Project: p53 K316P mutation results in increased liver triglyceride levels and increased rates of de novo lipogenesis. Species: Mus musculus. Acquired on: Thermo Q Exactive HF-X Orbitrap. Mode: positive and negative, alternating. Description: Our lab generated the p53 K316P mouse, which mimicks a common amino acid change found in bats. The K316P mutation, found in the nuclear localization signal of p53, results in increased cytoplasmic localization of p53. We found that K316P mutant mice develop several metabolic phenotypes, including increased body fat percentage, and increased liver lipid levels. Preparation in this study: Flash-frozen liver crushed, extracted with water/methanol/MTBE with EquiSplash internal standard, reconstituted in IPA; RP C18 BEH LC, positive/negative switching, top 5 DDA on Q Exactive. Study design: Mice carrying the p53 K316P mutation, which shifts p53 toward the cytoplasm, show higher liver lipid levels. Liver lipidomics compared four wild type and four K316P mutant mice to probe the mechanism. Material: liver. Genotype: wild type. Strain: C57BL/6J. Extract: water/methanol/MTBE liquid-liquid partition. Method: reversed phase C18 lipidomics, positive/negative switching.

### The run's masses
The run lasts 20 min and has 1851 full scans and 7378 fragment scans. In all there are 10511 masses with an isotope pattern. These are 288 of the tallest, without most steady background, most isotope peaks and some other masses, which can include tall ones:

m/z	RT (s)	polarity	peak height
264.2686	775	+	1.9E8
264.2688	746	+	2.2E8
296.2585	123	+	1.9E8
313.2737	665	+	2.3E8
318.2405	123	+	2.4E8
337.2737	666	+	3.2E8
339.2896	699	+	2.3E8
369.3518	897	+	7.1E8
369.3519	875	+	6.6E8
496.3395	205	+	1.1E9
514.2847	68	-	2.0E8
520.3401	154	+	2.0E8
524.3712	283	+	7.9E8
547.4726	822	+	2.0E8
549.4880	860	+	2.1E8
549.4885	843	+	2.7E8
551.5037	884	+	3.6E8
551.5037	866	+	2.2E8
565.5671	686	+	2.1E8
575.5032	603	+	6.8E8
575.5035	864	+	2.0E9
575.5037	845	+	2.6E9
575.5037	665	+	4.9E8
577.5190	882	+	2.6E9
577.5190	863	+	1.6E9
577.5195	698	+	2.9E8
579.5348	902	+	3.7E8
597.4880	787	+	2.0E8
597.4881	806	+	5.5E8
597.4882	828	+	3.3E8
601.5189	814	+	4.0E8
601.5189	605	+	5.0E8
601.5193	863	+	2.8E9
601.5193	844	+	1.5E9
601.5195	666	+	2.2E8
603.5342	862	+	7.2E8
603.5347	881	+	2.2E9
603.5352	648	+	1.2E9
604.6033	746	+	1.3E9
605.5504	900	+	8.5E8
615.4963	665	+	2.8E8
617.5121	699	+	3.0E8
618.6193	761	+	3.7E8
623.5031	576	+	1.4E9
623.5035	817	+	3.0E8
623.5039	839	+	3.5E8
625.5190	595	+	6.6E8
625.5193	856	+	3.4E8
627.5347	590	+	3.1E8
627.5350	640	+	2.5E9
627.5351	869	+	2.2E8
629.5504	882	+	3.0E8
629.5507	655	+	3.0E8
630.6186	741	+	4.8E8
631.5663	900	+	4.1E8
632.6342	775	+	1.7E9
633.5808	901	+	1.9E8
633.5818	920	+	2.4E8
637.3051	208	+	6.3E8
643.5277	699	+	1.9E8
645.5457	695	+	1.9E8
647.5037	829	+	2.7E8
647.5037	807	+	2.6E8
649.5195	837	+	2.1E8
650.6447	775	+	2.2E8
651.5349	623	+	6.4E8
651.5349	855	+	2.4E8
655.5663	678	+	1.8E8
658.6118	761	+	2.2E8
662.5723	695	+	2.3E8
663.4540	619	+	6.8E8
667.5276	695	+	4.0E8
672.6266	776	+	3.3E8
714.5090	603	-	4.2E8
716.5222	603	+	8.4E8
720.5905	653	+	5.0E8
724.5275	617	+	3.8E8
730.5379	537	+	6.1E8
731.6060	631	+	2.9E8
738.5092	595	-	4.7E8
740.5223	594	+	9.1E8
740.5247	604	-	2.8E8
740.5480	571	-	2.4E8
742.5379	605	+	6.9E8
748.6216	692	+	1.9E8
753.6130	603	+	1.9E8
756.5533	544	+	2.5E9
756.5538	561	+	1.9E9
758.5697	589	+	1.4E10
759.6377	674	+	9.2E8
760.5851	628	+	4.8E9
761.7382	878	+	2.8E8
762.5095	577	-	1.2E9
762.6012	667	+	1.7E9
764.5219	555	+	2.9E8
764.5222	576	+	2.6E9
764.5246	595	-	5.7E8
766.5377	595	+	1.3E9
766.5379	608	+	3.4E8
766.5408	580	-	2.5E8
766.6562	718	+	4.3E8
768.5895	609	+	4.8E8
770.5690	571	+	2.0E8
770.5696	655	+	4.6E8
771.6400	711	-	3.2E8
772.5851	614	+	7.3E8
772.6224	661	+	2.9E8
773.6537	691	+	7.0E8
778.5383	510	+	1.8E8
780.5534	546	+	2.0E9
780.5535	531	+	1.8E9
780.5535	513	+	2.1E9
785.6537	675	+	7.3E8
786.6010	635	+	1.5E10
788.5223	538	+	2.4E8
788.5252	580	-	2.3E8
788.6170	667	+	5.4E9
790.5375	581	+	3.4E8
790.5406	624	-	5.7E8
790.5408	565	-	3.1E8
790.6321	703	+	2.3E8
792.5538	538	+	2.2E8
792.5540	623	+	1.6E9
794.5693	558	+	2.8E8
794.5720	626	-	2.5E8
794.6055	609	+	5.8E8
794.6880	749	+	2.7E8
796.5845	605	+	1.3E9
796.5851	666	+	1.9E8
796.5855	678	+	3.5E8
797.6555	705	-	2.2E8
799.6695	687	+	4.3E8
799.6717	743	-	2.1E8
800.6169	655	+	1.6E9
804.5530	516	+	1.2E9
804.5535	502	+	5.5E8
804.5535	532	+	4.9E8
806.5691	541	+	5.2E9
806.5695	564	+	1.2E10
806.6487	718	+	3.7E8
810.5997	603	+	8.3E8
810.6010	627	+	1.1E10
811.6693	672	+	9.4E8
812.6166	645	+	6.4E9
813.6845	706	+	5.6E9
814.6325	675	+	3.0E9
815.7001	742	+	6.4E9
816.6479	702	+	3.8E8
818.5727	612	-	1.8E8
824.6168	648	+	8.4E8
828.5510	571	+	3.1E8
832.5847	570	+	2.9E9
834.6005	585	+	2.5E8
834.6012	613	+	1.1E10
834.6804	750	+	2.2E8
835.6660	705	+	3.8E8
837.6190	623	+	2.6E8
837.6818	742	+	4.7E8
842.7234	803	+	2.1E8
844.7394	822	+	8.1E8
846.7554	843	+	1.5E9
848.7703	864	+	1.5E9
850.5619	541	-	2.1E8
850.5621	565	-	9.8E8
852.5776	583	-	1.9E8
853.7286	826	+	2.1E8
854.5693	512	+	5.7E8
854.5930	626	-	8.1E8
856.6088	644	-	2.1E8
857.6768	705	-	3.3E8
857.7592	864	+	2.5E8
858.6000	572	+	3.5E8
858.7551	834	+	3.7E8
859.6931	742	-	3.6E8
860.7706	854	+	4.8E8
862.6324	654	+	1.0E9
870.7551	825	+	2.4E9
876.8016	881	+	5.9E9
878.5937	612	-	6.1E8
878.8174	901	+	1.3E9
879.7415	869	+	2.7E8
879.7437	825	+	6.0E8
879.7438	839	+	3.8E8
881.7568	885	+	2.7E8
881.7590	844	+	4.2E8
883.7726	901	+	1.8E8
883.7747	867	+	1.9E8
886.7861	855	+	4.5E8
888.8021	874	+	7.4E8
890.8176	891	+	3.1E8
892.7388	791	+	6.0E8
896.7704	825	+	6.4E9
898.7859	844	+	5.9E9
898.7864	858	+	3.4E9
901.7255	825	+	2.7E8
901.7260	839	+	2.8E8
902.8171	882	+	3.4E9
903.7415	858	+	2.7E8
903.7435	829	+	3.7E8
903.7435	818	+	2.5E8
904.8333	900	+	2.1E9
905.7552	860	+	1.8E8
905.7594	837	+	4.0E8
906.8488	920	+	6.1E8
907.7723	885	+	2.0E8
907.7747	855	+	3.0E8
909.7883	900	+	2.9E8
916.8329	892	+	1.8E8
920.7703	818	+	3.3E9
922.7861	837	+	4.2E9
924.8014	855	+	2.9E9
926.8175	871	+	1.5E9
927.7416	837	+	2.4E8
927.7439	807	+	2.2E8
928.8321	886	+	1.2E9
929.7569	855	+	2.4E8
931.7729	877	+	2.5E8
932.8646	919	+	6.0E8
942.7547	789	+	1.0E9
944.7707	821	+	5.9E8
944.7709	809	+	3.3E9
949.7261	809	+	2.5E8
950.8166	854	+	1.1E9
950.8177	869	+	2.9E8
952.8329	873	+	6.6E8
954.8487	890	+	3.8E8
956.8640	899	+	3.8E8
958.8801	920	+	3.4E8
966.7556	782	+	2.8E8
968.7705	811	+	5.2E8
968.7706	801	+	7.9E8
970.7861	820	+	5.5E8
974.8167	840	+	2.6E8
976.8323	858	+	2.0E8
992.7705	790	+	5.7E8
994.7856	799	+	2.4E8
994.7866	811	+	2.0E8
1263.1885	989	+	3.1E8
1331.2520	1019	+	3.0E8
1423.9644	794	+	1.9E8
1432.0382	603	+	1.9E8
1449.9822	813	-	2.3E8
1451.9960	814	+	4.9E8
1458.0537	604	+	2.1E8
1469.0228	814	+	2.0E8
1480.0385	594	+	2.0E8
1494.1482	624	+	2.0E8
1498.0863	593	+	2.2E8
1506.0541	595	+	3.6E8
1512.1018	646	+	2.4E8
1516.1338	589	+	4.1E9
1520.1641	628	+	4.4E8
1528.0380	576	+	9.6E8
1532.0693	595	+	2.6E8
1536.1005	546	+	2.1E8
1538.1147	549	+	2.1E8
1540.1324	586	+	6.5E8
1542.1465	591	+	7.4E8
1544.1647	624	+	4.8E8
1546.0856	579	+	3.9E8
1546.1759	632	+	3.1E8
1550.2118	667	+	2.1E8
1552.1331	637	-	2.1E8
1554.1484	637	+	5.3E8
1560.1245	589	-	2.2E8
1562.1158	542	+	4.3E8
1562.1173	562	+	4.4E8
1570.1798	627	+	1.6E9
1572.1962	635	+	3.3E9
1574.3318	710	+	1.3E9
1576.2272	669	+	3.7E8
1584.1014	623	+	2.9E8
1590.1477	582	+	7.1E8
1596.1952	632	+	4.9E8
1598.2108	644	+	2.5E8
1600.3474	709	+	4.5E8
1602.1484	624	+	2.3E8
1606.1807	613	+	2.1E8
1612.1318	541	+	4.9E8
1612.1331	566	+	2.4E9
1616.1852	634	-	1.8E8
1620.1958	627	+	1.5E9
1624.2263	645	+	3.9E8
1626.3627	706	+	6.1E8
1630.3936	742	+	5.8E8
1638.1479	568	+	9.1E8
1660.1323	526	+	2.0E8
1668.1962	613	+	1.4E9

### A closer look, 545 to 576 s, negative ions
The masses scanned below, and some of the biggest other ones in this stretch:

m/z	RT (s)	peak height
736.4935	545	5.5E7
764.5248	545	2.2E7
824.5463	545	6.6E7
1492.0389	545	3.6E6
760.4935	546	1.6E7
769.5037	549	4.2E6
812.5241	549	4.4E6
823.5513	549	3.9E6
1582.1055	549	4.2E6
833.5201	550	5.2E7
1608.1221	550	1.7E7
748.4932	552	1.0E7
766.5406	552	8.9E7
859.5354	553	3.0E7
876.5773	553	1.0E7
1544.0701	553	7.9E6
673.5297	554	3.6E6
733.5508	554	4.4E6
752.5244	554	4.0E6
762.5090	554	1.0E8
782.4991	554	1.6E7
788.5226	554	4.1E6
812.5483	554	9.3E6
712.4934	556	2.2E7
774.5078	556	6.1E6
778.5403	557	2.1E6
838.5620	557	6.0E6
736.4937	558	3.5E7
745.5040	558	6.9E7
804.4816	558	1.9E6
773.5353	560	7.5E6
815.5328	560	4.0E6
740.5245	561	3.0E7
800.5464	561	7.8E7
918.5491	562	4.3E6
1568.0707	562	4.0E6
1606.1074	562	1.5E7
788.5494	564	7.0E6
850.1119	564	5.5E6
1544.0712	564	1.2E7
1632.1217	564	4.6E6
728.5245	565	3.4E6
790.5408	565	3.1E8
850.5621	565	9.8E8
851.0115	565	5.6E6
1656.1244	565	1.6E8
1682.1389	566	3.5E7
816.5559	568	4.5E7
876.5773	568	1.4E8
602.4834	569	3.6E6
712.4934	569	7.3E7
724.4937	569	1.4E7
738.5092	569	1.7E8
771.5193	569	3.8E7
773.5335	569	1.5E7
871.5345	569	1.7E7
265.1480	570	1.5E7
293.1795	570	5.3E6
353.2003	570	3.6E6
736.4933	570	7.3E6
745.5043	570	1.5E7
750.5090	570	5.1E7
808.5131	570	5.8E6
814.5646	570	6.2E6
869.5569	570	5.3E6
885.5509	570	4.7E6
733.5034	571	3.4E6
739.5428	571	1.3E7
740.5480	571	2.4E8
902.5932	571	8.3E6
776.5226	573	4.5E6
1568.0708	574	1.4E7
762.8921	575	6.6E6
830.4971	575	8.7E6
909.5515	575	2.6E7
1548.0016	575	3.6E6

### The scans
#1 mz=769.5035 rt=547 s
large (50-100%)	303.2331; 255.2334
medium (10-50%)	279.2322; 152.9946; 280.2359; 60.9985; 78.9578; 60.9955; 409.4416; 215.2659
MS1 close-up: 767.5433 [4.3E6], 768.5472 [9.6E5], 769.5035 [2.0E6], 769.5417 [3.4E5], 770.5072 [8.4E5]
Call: Likely formula C42H75O10P ([M-H]-, ion C42H74O10P-).
Peak formulas, by exact mass: 255.2334 C16H31O2-; 303.2331 C20H31O2-; 409.4416 C28H57O-

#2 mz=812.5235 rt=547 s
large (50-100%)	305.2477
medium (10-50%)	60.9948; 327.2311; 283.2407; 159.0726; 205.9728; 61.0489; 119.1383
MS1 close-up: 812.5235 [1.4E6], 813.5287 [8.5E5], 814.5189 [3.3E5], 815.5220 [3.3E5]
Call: Ion formula probably C47H75NO8P-. This scan alone may not settle the call.

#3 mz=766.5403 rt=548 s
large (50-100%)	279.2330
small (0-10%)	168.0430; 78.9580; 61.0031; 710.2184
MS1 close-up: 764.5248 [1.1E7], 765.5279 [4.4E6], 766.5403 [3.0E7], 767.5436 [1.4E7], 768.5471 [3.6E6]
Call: Likely formula C43H78NO8P ([M-H]-, ion C43H77NO8P-).
Candidates, with the chance of each: CCCCCC=CCC=CCCCCCCCC(=O)OCC(COP(=O)(O)OCCN(C)C)OC(=O)CCCCCCCC=CCC=CCCCCC as [M-H]- (0.20); CCCCCC=CCC=CCCCCCCCC(=O)OCC(OC(=O)CCCCCCCC=CCC=CCCCCC)OP(=O)(O)OCC[N+](C)(C)C as [M-H]- (0.04); something else (0.76)
Peak formulas, by exact mass: 168.0430 C4H11NO4P-; 279.2330 C18H31O2-

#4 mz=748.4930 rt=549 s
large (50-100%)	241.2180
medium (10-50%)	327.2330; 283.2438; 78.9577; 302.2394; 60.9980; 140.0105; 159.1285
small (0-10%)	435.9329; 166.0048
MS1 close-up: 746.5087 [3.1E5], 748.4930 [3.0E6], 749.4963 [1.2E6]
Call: Likely formula C42H72NO8P ([M-H]-, ion C42H71NO8P-). Likely class: Glycerophospholipids.
Peak formulas, by exact mass: 241.2180 C15H29O2-; 283.2438 C21H31-

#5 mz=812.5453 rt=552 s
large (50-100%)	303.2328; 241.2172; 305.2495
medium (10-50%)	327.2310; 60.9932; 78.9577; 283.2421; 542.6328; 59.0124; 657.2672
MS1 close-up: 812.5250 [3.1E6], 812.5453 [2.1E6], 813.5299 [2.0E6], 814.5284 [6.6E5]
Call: Composition C44H79NO10P-; not identified further.
Peak formulas, by exact mass: 60.9932 CHO3-; 241.2172 C15H29O2-; 303.2328 C20H31O2-; 305.2495 C20H33O2-; 327.2310 C15H36O5P-

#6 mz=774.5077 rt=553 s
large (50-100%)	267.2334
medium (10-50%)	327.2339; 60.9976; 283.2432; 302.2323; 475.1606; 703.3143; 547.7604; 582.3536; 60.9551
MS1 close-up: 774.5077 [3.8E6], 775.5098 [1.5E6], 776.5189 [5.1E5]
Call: Elutes with scan 5, and the two masses fit one molecule, C42H76NO8P, as [M+CH3COO]- there and [M+Na-2H]- here. The ion is then C42H74NNaO8P-.
Peak formulas, by exact mass: 267.2334 C17H31O2-; 283.2432 C21H31-; 327.2339 C22H31O2-; 582.3536 C29H54NNaO7P- (loss of C13H20O)

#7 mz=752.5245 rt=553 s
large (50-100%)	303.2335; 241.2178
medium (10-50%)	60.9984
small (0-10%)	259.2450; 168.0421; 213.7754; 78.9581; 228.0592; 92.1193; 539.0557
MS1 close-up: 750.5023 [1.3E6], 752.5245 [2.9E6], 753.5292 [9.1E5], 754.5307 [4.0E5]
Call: Elutes with scan 5, and together they fit one molecule, C42H76NO8P, as [M+CH3COO]- there and [M-H]- here. That would make the ion C42H75NO8P-.
Candidates for C42H76NO8P [M-H]-, with the chance of each: CCCCCC=CCC=CCC=CCC=CCCCC(=O)OC(COC(=O)CCCCCCCCCCCCCC)COP(=O)(O)OCCN(C)C (0.14); CCC=CCC=CCC=CCC=CCCCCCCC(=O)OCC(COP(=O)(O)OCCN(C)C)OC(=O)CCCCCCCCCCCCCC (0.14); something else (0.72)
Peak formulas, by exact mass: 241.2178 C15H29O2-; 259.2450 C19H31-; 303.2335 C20H31O2-

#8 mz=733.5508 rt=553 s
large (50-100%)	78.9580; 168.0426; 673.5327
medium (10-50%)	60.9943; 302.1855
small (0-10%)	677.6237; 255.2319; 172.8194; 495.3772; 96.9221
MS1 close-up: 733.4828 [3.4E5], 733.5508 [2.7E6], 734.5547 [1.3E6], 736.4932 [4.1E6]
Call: Lipid: SM 33:1;O2 (C38H77N2O6P, [M+HCOO]-). Only the total of carbons and double bonds is known.
Peak formulas, by exact mass: 60.9943 CHO3-; 168.0426 C8H8O4-•; 673.5327 C37H74N2O6P- (loss of C2H4O2)

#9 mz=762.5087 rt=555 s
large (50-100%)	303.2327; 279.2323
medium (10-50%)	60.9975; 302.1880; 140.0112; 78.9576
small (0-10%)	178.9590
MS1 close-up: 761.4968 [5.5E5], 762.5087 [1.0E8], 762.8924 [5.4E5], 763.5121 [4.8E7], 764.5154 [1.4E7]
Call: PE 18:2_20:4, C43H74NO8P, [M-H]-; phosphatidylethanolamine by its class-specific fragments.
Peak formulas, by exact mass: 140.0112 C6H4O4-•; 303.2327 C20H31O2-

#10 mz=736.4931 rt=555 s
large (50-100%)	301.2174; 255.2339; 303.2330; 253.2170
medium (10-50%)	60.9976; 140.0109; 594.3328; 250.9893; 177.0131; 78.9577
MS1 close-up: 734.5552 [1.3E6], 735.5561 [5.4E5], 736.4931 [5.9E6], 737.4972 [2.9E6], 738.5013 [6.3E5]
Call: [M-H]- of PE 36:5, C41H72NO8P (rule-based lipid annotation).
Peak formulas, by exact mass: 253.2170 C16H29O2-; 255.2339 C16H31O2-; 301.2174 C20H29O2-; 303.2330 C20H31O2-; 594.3328 C32H51O8P-•

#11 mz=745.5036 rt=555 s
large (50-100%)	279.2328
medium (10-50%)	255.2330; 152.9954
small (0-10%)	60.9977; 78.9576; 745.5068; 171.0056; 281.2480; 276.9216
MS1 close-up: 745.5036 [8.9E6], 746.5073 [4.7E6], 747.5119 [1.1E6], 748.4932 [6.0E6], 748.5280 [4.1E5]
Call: Level 3: PG 16:0_18:2 | C40H75O10P | [M-H]-. Double-bond positions are not determined.
Peak formulas, by exact mass: 255.2330 C16H31O2-; 279.2328 C18H31O2-; 745.5068 precursor

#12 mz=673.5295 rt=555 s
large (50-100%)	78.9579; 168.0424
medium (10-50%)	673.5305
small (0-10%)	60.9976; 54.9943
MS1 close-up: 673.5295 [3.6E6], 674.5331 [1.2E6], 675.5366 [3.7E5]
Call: Ion formula probably C37H74N2O6P-.

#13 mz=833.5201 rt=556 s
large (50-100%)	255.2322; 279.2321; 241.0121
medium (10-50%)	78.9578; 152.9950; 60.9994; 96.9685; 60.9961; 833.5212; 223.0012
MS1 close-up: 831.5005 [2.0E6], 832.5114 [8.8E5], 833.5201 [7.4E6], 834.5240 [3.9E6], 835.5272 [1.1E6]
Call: Fragments are those of a phosphatidylinositol. Mass fits PI 16:0_18:2, C43H79O13P, as [M-H]-.
Peak formulas, by exact mass: 223.0012 C6H8O7P-; 241.0121 C6H10O8P-; 833.5212 precursor

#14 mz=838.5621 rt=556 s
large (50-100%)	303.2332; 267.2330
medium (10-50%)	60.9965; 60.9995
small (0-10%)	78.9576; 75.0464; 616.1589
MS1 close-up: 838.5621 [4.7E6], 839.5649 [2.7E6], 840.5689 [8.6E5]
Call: Likely formula C45H80NO8P ([M+HCOO]-, ion C46H81NO10P-).
Peak formulas, by exact mass: 75.0464 C3H7O2-; 267.2330 C17H31O2-; 303.2332 C20H31O2-

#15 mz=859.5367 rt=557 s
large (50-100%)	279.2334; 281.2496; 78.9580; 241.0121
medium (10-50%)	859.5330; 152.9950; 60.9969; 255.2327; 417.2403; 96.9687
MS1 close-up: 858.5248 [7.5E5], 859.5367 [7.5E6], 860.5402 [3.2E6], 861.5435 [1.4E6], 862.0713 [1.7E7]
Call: PI 18:1_18:2, C45H81O13P, [M-H]-; phosphatidylinositol by its class-specific fragments.
Peak formulas, by exact mass: 241.0121 C6H10O8P-; 255.2327 C16H31O2-; 279.2334 C18H31O2-; 281.2496 C18H33O2-; 859.5330 precursor

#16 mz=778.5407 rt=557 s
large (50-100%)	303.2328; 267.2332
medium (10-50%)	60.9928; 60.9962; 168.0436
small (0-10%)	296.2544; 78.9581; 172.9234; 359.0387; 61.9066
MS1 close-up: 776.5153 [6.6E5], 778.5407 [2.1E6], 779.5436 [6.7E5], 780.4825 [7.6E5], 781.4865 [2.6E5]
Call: Composition C44H77NO8P-; not identified further. Another ion of the same compound would help confirm this.
Peak formulas, by exact mass: 60.9928 CHO3-; 168.0436 C4H11NO4P-; 267.2332 C17H31O2-; 303.2328 C20H31O2-

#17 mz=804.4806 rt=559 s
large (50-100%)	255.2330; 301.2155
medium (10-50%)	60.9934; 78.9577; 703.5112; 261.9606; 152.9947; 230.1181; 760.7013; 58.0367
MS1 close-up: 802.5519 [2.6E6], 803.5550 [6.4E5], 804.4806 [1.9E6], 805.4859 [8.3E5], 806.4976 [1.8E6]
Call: Comes out with scan 10, and together they fit one molecule, C41H72NO8P, as [M-H]- there and [M-H+HCOONa]- here. Probably PE 36:5, C41H72NO8P, as [M-H+HCOONa]-. Another ion of the same compound would help confirm this.
Peak formulas, by exact mass: 60.9934 CHO3-; 152.9947 CH7NaO5P-; 255.2330 C16H31O2-; 301.2155 C18H30NaO2-

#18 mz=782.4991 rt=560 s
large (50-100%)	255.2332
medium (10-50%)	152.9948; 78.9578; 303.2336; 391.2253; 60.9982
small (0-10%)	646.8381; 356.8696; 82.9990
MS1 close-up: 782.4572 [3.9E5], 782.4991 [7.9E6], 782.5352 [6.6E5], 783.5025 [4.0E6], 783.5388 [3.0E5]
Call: Composition C42H73NO10P-; not identified further.
Peak formulas, by exact mass: 255.2332 C16H31O2-; 303.2336 C20H31O2-; 391.2253 C19H36O6P-

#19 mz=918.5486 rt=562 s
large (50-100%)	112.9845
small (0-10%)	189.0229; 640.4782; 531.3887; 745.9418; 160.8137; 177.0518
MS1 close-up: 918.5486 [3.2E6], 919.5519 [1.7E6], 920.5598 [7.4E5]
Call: Composition C48H82NNaO12P-; not identified further. Another ion of the same compound would help confirm this.

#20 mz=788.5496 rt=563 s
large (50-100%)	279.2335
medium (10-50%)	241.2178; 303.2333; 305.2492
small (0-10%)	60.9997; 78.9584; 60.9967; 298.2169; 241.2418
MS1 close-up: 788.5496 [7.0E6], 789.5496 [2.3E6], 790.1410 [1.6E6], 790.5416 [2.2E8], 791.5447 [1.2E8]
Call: Ion formula probably C42H79NO10P-.
Peak formulas, by exact mass: 78.9584 O3P-; 241.2178 C15H29O2-; 279.2335 C18H31O2-; 298.2169 C13H33NO4P-; 303.2333 C20H31O2-; 305.2492 C20H33O2-

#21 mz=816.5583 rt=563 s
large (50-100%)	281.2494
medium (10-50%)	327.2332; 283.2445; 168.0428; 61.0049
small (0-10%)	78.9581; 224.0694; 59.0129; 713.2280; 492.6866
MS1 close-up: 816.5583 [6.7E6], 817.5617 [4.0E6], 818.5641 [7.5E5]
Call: Likely formula C47H80NO8P ([M-H]-, ion C47H79NO8P-). Likely class: Glycerophospholipids.
Candidates for C47H80NO8P [M-H]-, with the chance of each: CCC=CCC=CCC=CCC=CCC=CCC=CCCC(=O)OC(COC(=O)CCCCCCCC=CCCCCCCCC)COP(=O)(O)OCCN(C)C (0.17); CCC=CCC=CCC=CCC=CCC=CCC=CCCC(=O)OCC(COP(=O)(O)OCCN(C)C)OC(=O)CCCCCCCC=CCCCCCCCC (0.13); something else (0.70)
Peak formulas, by exact mass: 168.0428 C4H11NO4P-; 224.0694 C7H15NO5P-; 281.2494 C18H33O2-; 283.2445 C21H31-

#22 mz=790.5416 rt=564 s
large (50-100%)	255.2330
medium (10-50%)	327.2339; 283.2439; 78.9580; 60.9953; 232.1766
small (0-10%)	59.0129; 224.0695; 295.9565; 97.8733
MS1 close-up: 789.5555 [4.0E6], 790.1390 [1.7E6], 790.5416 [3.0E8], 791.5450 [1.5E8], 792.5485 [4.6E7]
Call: Likely formula C45H78NO8P ([M-H]-, ion C45H77NO8P-).
Candidates for C45H78NO8P [M-H]-, with the chance of each: PE-NMe2(16:0/22:6(4Z,7Z,10Z,13Z,16Z,19Z)), CCC=CCC=CCC=CCC=CCC=CCC=CCCC(=O)OC(COC(=O)CCCCCCCCCCCCCCC)COP(=O)(O)OCCN(C)C (0.22); PE-NMe2(22:6(4Z,7Z,10Z,13Z,16Z,19Z)/16:0), CCC=CCC=CCC=CCC=CCC=CCC=CCCC(=O)OCC(COP(=O)(O)OCCN(C)C)OC(=O)CCCCCCCCCCCCCCC (0.17); something else (0.61)
Peak formulas, by exact mass: 224.0695 C7H15NO5P-; 255.2330 C16H31O2-; 283.2439 C21H31-; 327.2339 C22H31O2-

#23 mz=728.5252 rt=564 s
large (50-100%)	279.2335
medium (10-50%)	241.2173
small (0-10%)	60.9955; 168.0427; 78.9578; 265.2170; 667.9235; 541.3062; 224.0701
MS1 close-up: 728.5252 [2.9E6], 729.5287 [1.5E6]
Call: Likely formula C40H76NO8P ([M-H]-, ion C40H75NO8P-).
Candidates for C40H76NO8P [M-H]-, with the chance of each: PE-NMe2(15:0/18:2(9Z,12Z)), CCCCCC=CCC=CCCCCCCCC(=O)OC(COC(=O)CCCCCCCCCCCCCC)COP(=O)(O)OCCN(C)C (0.18); PE-NMe2(18:2(9Z,12Z)/15:0), CCCCCC=CCC=CCCCCCCCC(=O)OCC(COP(=O)(O)OCCN(C)C)OC(=O)CCCCCCCCCCCCCC (0.15); something else (0.67)
Peak formulas, by exact mass: 241.2173 C15H29O2-; 279.2335 C18H31O2-

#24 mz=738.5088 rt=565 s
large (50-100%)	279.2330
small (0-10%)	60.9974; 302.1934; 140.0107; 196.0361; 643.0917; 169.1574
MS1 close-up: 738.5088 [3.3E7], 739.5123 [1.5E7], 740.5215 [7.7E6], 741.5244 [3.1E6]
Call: Lipid PE 36:4 (C41H74NO8P, [M-H]-); chains and positions are not fixed.
Peak formulas, by exact mass: 279.2330 C18H31O2-; 302.1934 C22H24N-

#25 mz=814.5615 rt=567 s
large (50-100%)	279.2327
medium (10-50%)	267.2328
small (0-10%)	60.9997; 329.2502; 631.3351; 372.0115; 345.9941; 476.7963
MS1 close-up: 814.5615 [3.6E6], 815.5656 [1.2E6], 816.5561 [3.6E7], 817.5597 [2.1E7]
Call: Likely formula C43H80NO8P ([M+HCOO]-, ion C44H81NO10P-). This scan alone may not settle the call.
Peak formulas, by exact mass: 267.2328 C17H31O2-; 279.2327 C18H31O2-; 329.2502 C22H33O2-

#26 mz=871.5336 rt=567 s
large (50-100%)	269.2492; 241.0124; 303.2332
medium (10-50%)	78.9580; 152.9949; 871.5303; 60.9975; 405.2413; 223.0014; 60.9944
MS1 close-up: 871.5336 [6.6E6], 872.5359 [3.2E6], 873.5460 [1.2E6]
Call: PI 17:0_20:4, C46H81O13P, [M-H]-; phosphatidylinositol by its class-specific fragments. Double-bond positions are not determined.
Peak formulas, by exact mass: 223.0014 C6H8O7P-; 241.0124 C6H10O8P-; 269.2492 C17H33O2-; 303.2332 C20H31O2-; 405.2413 C20H38O6P-; 871.5303 precursor

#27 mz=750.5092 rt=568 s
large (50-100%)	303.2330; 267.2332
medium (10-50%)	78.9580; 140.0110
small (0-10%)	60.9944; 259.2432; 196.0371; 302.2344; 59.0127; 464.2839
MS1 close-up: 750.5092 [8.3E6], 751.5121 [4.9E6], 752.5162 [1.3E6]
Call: Fragments are those of a phosphatidylethanolamine. Mass fits PE 17:1_20:4, C42H74NO8P, as [M-H]-.
Peak formulas, by exact mass: 259.2432 C19H31-; 267.2332 C17H31O2-; 302.2344 C16H32NO4-; 303.2330 C20H31O2-

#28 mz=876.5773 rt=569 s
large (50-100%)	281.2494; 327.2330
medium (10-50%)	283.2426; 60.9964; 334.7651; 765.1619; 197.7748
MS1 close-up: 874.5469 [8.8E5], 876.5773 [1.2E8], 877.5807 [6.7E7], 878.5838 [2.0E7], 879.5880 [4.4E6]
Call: Probably PC 40:7, C48H82NO8P, as [M+HCOO]-. This scan alone may not settle the call.
Peak formulas, by exact mass: 281.2494 C18H33O2-

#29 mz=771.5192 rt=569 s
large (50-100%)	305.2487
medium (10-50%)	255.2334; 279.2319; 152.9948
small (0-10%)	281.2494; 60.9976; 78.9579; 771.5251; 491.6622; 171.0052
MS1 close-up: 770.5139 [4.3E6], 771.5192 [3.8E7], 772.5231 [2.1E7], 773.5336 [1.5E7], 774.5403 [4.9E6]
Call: Likely formula C42H77O10P ([M-H]-, ion C42H76O10P-). Likely class: Glycerophospholipids.
Peak formulas, by exact mass: 255.2334 C16H31O2-; 281.2494 C18H33O2-; 305.2487 C20H33O2-; 771.5251 precursor

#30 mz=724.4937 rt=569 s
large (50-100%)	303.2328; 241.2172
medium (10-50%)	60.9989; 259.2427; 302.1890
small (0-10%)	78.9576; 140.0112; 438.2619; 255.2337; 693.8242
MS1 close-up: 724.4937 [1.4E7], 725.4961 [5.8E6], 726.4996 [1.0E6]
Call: Fragments are those of a phosphatidylethanolamine. Mass fits PE 15:0_20:4, C40H72NO8P, as [M-H]-.
Peak formulas, by exact mass: 241.2172 C15H29O2-; 255.2337 C16H31O2-; 302.1890 C15H29NO3P-; 303.2328 C20H31O2-

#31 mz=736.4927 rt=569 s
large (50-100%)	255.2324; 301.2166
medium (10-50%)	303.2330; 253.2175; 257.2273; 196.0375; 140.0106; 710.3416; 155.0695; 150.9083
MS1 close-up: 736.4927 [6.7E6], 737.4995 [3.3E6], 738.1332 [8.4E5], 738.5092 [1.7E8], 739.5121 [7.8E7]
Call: Lipid: PE 16:0_20:5 (C41H72NO8P, [M-H]-).
Peak formulas, by exact mass: 196.0375 C9H8O5-•; 253.2175 C16H29O2-; 257.2273 C19H29-; 303.2330 C20H31O2-

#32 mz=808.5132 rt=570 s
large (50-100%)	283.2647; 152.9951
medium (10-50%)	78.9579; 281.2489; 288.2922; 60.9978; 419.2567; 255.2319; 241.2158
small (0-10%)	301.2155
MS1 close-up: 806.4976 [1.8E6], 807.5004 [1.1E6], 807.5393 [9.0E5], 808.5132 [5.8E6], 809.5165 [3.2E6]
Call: Composition C44H75NO10P-; not identified further. This scan alone may not settle the call.
Peak formulas, by exact mass: 281.2489 C18H33O2-; 283.2647 C18H35O2-; 288.2922 C17H38NO2-; 419.2567 C21H40O6P-

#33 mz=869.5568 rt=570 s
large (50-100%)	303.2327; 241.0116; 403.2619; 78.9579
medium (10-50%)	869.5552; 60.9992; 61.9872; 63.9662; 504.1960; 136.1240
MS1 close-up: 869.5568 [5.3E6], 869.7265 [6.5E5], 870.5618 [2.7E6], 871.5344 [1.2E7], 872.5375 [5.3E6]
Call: Composition C47H82O12P-; not identified further. This scan alone may not settle the call.
Peak formulas, by exact mass: 241.0116 C6H10O8P-; 303.2327 C20H31O2-; 403.2619 C21H40O5P-; 869.5552 precursor

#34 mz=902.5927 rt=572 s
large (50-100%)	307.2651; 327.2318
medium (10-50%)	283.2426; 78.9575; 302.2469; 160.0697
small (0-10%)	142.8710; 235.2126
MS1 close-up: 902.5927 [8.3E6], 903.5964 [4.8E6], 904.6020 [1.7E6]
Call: Likely formula C50H84NO8P ([M+HCOO]-, ion C51H85NO10P-).
Peak formulas, by exact mass: 307.2651 C20H35O2-; 327.2318 C15H36O5P-

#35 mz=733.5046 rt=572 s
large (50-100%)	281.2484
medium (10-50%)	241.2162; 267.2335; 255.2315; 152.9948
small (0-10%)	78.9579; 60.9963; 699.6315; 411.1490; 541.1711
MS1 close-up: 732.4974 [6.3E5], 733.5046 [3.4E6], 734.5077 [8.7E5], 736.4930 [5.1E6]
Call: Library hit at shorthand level: PG 33:1 | C39H75O10P | [M-H]-. Only the total of carbons and double bonds is known.
Peak formulas, by exact mass: 267.2335 C17H31O2-; 281.2484 C18H33O2-

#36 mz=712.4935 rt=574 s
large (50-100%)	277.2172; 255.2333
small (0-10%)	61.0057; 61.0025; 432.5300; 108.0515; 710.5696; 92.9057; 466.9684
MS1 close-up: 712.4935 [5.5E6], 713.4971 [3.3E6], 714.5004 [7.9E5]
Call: Likely formula C39H72NO8P ([M-H]-, ion C39H71NO8P-). Likely class: Glycerophospholipids.
Peak formulas, by exact mass: 255.2333 C16H31O2-; 277.2172 C18H29O2-

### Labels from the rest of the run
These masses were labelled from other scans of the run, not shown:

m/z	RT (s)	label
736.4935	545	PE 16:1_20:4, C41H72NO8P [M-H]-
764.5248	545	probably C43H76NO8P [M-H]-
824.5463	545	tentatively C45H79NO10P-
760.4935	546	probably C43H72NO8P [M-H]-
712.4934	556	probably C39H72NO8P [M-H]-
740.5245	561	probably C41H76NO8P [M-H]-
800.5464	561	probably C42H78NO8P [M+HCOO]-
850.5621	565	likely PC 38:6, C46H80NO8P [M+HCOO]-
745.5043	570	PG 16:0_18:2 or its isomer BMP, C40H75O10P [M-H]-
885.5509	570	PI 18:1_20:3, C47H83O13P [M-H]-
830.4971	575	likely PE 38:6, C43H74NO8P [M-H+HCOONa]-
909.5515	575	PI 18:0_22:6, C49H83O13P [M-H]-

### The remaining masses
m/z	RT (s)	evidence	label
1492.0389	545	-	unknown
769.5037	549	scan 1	probably C42H75O10P [M-H]-
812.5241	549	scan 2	tentatively C47H75NO8P-
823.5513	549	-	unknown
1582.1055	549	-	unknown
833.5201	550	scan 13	PI 16:0_18:2, C43H79O13P [M-H]-
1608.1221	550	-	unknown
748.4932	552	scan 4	probably C42H72NO8P [M-H]-
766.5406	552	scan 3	probably C43H78NO8P [M-H]-
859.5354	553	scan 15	PI 18:1_18:2, C45H81O13P [M-H]-
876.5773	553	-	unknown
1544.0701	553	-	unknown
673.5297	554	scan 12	tentatively C37H74N2O6P-
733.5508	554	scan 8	SM 33:1;O2, C38H77N2O6P [M+HCOO]-
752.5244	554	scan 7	probably C42H76NO8P [M-H]-
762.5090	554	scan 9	PE 18:2_20:4, C43H74NO8P [M-H]-
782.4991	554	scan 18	C42H73NO10P-
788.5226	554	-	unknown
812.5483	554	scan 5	C44H79NO10P-
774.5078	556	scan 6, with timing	probably [M+Na-2H]- of the molecule that gives 752.5244 (C42H76NO8P)
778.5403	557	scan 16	probably C44H77NO8P-
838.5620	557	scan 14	probably C45H80NO8P [M+HCOO]-
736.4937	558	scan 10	PE 36:5, C41H72NO8P [M-H]-
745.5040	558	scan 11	PG 16:0_18:2 or its isomer BMP, C40H75O10P [M-H]-
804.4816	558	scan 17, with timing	probably [M-H+HCOONa]- of the molecule that gives 736.4937 (PE 36:5)
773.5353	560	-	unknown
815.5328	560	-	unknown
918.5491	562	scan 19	probably C48H82NNaO12P-
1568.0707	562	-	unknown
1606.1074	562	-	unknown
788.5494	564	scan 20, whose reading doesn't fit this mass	unknown
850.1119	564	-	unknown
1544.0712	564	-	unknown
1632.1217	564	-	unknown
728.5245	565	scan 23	probably C40H76NO8P [M-H]-
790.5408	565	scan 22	probably C45H78NO8P [M-H]-
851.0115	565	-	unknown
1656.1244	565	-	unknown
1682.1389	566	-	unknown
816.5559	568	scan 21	probably C47H80NO8P [M-H]-
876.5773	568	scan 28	likely PC 40:7, C48H82NO8P [M+HCOO]-
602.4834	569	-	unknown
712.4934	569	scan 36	probably C39H72NO8P [M-H]-
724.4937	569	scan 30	PE 15:0_20:4, C40H72NO8P [M-H]-
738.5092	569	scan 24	PE 36:4, C41H74NO8P [M-H]-
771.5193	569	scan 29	probably C42H77O10P [M-H]-
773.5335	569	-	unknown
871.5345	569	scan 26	PI 17:0_20:4, C46H81O13P [M-H]-
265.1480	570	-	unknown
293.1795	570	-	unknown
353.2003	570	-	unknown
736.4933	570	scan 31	PE 16:0_20:5, C41H72NO8P [M-H]-
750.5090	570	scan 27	PE 17:1_20:4, C42H74NO8P [M-H]-
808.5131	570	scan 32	probably C44H75NO10P-
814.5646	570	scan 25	probably C43H80NO8P [M+HCOO]-
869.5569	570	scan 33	probably C47H82O12P-
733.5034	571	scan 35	putatively PG 33:1 or its isomer BMP, C39H75O10P [M-H]-
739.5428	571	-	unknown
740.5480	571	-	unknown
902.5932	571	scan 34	probably C50H84NO8P [M+HCOO]-
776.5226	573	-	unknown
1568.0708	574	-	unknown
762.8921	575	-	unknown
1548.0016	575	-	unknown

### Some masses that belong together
- At 554 s, 2 masses probably come from one molecule, C42H76NO8P: 752.5244 [M-H]- and 774.5078 [M+Na-2H]-.
- At 558 s, 2 masses probably come from one molecule, PE 36:5 (C41H72NO8P): 736.4937 [M-H]- and 804.4816 [M-H+HCOONa]-.